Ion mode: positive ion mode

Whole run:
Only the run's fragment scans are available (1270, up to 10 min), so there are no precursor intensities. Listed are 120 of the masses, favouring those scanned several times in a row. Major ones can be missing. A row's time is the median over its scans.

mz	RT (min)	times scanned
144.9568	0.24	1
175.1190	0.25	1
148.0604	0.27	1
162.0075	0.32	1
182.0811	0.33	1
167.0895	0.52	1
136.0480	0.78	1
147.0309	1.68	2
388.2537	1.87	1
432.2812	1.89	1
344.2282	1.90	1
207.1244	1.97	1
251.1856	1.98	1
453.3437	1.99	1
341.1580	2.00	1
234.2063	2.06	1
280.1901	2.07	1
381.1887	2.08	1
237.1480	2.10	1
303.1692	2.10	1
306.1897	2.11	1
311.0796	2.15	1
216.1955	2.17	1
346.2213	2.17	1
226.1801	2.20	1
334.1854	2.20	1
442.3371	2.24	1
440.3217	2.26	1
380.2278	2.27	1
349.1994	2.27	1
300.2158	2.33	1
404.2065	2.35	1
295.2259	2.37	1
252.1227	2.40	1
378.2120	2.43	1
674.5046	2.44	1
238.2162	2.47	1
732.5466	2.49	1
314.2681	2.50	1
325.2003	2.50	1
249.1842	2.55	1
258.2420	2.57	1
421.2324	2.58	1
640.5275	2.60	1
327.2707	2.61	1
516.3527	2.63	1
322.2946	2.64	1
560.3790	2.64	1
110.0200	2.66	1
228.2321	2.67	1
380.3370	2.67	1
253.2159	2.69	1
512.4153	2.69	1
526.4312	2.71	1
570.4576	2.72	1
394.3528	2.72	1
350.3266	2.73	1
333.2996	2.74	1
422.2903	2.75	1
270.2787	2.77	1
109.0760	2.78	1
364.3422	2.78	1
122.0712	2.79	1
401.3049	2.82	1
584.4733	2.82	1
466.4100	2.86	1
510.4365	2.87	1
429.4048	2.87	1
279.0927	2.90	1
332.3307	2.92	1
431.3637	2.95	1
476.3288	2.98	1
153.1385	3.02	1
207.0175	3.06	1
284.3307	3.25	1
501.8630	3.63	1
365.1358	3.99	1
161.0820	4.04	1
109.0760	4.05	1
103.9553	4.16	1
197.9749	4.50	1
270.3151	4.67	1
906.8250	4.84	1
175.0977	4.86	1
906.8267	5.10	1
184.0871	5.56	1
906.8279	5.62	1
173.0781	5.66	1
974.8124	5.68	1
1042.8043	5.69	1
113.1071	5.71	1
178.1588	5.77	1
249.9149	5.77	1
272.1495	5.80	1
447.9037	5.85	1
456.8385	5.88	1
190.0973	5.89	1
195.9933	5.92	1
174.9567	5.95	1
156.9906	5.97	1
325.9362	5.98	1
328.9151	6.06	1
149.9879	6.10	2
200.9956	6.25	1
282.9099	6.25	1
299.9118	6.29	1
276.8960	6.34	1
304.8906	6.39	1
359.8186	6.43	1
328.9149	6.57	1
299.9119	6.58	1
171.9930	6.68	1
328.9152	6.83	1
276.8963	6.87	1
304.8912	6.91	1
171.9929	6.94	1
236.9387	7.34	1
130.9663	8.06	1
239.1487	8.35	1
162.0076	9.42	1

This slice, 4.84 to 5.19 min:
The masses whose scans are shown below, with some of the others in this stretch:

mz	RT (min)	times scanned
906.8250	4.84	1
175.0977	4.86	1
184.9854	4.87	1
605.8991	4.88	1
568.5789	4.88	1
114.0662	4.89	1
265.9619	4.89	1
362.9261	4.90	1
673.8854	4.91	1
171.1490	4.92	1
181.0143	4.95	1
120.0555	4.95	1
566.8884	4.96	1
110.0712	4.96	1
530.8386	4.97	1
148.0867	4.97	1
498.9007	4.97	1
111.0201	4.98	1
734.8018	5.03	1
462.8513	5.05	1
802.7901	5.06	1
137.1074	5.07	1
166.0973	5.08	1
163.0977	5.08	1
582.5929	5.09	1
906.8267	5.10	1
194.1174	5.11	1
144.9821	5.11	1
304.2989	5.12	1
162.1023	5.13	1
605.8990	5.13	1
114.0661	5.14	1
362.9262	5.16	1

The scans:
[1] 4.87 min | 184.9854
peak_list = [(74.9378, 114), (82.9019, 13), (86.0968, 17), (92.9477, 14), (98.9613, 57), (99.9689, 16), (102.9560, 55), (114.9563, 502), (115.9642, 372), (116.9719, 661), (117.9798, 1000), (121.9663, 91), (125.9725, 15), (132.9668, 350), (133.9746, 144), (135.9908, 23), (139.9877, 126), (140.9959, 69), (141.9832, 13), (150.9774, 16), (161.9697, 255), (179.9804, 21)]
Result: Likely inorganic or metal-containing ion.

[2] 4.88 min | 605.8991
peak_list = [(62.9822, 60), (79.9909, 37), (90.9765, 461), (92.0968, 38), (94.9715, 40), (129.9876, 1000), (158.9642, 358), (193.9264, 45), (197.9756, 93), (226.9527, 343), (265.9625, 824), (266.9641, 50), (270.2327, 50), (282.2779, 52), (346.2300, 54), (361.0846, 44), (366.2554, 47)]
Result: Likely inorganic or metal-containing ion.

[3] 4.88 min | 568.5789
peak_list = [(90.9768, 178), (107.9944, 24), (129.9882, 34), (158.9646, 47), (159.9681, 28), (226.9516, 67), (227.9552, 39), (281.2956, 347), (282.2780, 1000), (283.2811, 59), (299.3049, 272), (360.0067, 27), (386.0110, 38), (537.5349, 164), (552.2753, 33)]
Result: Tentative composition C35H74N3O2+. This scan alone may not settle the call.
Possible structures for C35H70N2O2 [M+NH4]+ (probability):
32% N-[2-(hexadecanoylamino)ethyl]heptadecanamide, CCCCCCCCCCCCCCCCC(=O)NCCNC(=O)CCCCCCCCCCCCCCC
68% something else
Annotated peaks:
m/z 281.2956 C18H37N2+
m/z 282.2780 C18H36NO+
m/z 299.3049 C18H39N2O+
m/z 537.5349 C34H69N2O2+

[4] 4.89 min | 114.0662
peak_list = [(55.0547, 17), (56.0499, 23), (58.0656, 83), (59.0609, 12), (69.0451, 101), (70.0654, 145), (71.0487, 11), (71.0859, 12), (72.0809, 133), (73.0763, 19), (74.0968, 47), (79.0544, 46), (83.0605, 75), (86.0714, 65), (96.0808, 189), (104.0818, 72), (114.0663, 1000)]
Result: C4H8N3O+; most likely C4H7N3O as [M+H]+. No structure assigned.

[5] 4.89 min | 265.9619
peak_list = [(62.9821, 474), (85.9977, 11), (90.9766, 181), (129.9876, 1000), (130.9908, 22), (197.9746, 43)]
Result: Likely inorganic or metal-containing ion.

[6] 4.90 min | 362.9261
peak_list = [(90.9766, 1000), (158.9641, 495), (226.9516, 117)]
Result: Likely salt cluster ion.

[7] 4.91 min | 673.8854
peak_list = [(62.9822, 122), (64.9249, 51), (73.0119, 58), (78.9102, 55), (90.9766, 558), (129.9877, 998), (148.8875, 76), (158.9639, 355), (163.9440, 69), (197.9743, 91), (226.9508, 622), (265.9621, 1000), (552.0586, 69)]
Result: Likely inorganic or metal-containing ion.

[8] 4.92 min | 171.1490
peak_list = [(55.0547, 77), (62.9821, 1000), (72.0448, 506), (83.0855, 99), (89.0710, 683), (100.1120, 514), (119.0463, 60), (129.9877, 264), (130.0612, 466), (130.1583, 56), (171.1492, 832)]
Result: C9H19N2O+; most likely C9H18N2O as [M+H]+. No structure assigned.

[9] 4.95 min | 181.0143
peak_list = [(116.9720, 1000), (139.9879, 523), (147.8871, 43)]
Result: Likely inorganic or metal-containing ion. This scan alone may not settle the call.

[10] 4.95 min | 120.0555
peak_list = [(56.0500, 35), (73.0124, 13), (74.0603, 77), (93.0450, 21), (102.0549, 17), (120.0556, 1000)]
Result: Tentative composition C6H6N3+. This spectrum alone may not be enough to confirm it.

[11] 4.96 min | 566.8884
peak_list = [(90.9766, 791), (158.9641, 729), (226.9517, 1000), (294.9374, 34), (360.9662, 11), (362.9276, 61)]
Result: Likely salt cluster ion.

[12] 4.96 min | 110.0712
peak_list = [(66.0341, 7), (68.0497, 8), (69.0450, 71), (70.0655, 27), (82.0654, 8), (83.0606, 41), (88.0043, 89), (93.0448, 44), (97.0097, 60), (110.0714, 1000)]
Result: The ion is C5H8N3+.
Annotated peaks:
m/z 66.0341 C4H4N+
m/z 68.0497 C4H6N+
m/z 69.0450 C3H5N2+
m/z 70.0655 C4H8N+
m/z 83.0606 C4H7N2+
m/z 93.0448 C5H5N2+
m/z 110.0714 precursor

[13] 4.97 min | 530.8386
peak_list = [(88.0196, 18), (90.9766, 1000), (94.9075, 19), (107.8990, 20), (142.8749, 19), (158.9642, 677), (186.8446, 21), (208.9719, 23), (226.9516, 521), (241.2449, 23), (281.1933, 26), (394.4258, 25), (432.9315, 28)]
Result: Reads as salt cluster ion (C5H9O12Cl2Na7K+).

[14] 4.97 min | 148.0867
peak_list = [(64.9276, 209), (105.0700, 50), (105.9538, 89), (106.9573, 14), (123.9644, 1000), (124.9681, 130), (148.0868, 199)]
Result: Tentative composition C8H10N3+. This spectrum alone may not be enough to confirm it. Much of the strong signal is not assigned to this ion.

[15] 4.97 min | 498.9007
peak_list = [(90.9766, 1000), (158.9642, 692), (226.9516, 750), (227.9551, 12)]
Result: Likely salt cluster ion.

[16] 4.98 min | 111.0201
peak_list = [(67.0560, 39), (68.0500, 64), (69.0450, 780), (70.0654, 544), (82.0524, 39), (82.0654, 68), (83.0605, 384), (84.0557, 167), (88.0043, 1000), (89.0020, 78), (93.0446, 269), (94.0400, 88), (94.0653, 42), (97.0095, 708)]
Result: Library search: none. No confident formula.

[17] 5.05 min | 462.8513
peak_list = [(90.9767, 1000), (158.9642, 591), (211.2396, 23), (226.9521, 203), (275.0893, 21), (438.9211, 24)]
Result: Reads as salt cluster ion (C4H8O10Cl2Na6K+).

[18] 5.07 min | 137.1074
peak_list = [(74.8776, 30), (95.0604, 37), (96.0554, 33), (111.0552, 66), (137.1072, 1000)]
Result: C8H13N2+; most likely C8H12N2 as [M+H]+. No structure assigned.

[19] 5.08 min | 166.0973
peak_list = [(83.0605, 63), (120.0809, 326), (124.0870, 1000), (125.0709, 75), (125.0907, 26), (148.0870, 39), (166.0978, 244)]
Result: C8H12N3O+; most likely C8H11N3O as [M+H]+. No structure assigned.
Annotated peaks:
m/z 83.0605 C4H7N2+
m/z 124.0870 C6H10N3+
m/z 125.0709 C6H9N2O+
m/z 166.0978 precursor

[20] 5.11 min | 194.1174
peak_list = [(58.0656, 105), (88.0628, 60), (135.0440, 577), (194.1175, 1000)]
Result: C11H16NO2+; most likely C11H15NO2 as [M+H]+. No structure assigned.
Possible structures for C11H15NO2 [M+H]+ (probability):
10% 1,3-Benzodioxolylbutanamine, CCC(N)Cc1ccc2c(c1)OCO2
10% CNC(C)Cc1cccc(C(=O)O)c1 (in silico)
3% 4-[[ethyl(methyl)amino]methyl]benzoic acid, CCN(C)Cc1ccc(C(=O)O)cc1
77% something else
Annotated peaks:
m/z 58.0656 C3H8N+
m/z 135.0440 C8H7O2+
m/z 194.1175 precursor

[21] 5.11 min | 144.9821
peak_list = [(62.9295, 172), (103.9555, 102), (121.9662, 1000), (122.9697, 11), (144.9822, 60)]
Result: Likely inorganic or metal-containing ion.

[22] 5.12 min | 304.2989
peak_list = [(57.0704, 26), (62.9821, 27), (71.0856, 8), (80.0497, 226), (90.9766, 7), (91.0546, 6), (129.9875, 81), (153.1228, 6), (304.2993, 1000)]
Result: Cetylpyridinium, CCCCCCCCCCCCCCCC[n+]1ccccc1 or a close isomer (C21H38N, [M]+). Likely class: Pyridines and derivatives.
Annotated peaks:
m/z 57.0704 C4H9+
m/z 80.0497 C5H6N+
m/z 304.2993 precursor

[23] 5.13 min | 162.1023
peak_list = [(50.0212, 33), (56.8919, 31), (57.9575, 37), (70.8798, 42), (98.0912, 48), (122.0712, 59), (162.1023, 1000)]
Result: Tentative composition C9H12N3+.

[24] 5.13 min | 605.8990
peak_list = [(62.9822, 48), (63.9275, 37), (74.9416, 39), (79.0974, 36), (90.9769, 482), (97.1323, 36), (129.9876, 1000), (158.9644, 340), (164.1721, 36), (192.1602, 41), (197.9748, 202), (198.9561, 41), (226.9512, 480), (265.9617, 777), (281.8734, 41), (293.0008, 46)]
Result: Likely inorganic or metal-containing ion.

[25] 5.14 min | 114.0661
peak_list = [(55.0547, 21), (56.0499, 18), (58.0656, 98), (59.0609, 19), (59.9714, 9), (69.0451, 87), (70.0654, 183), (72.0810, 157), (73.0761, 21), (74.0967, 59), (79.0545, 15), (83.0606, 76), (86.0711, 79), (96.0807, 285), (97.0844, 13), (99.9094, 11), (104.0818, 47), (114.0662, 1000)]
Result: C4H8N3O+; most likely C4H7N3O as [M+H]+. No structure assigned.

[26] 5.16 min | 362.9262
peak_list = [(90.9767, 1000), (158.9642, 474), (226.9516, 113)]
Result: Likely salt cluster ion.

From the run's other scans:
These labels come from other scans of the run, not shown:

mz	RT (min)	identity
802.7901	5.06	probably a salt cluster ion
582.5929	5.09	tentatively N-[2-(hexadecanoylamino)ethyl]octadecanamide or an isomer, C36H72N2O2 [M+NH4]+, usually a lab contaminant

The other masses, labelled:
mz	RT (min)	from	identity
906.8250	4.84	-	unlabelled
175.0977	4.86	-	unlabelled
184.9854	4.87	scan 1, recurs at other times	probably an inorganic or metal-containing ion (perhaps background, or a peak's tail)
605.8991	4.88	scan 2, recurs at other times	probably an inorganic or metal-containing ion (perhaps background, or a peak's tail)
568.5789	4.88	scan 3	tentatively C35H74N3O2+
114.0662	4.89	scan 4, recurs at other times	probably C4H7N3O [M+H]+ (perhaps background, or a peak's tail)
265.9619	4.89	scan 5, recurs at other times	probably an inorganic or metal-containing ion (perhaps background, or a peak's tail)
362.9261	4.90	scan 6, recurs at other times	probably a salt cluster ion (perhaps background, or a peak's tail)
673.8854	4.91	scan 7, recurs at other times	probably an inorganic or metal-containing ion (perhaps background, or a peak's tail)
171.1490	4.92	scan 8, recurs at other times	probably C9H18N2O [M+H]+ (perhaps background, or a peak's tail)
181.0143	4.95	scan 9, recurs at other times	probably an inorganic or metal-containing ion (perhaps background, or a peak's tail)
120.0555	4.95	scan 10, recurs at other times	tentatively C6H6N3+ (perhaps background, or a peak's tail)
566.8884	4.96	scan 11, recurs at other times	probably a salt cluster ion (perhaps background, or a peak's tail)
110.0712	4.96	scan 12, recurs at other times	C5H8N3+ (perhaps background, or a peak's tail)
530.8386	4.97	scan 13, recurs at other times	probably a salt cluster ion (perhaps background, or a peak's tail)
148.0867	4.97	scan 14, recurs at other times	tentatively C8H10N3+ (the spectrum may be mixed) (perhaps background, or a peak's tail)
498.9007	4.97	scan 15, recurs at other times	probably a salt cluster ion (perhaps background, or a peak's tail)
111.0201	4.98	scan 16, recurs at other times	unlabelled (perhaps background, or a peak's tail)
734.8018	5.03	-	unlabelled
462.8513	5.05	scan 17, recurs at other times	probably a salt cluster ion (perhaps background, or a peak's tail)
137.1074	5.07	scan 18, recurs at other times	probably C8H12N2 [M+H]+ (perhaps background, or a peak's tail)
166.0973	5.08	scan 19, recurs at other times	probably C8H11N3O [M+H]+ (perhaps background, or a peak's tail)
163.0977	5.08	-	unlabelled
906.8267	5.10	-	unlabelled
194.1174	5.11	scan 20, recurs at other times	probably C11H15NO2 [M+H]+ (perhaps background, or a peak's tail)
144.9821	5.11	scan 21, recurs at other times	probably an inorganic or metal-containing ion (perhaps background, or a peak's tail)
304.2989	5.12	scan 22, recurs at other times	Cetylpyridinium or an isomer, C21H38N [M]+, usually a lab contaminant (perhaps background, or a peak's tail)
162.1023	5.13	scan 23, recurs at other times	tentatively C9H12N3+ (perhaps background, or a peak's tail)
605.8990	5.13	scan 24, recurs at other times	probably an inorganic or metal-containing ion (perhaps background, or a peak's tail)
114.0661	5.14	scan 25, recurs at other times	probably C4H7N3O [M+H]+ (perhaps background, or a peak's tail)
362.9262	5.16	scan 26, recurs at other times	probably a salt cluster ion (perhaps background, or a peak's tail)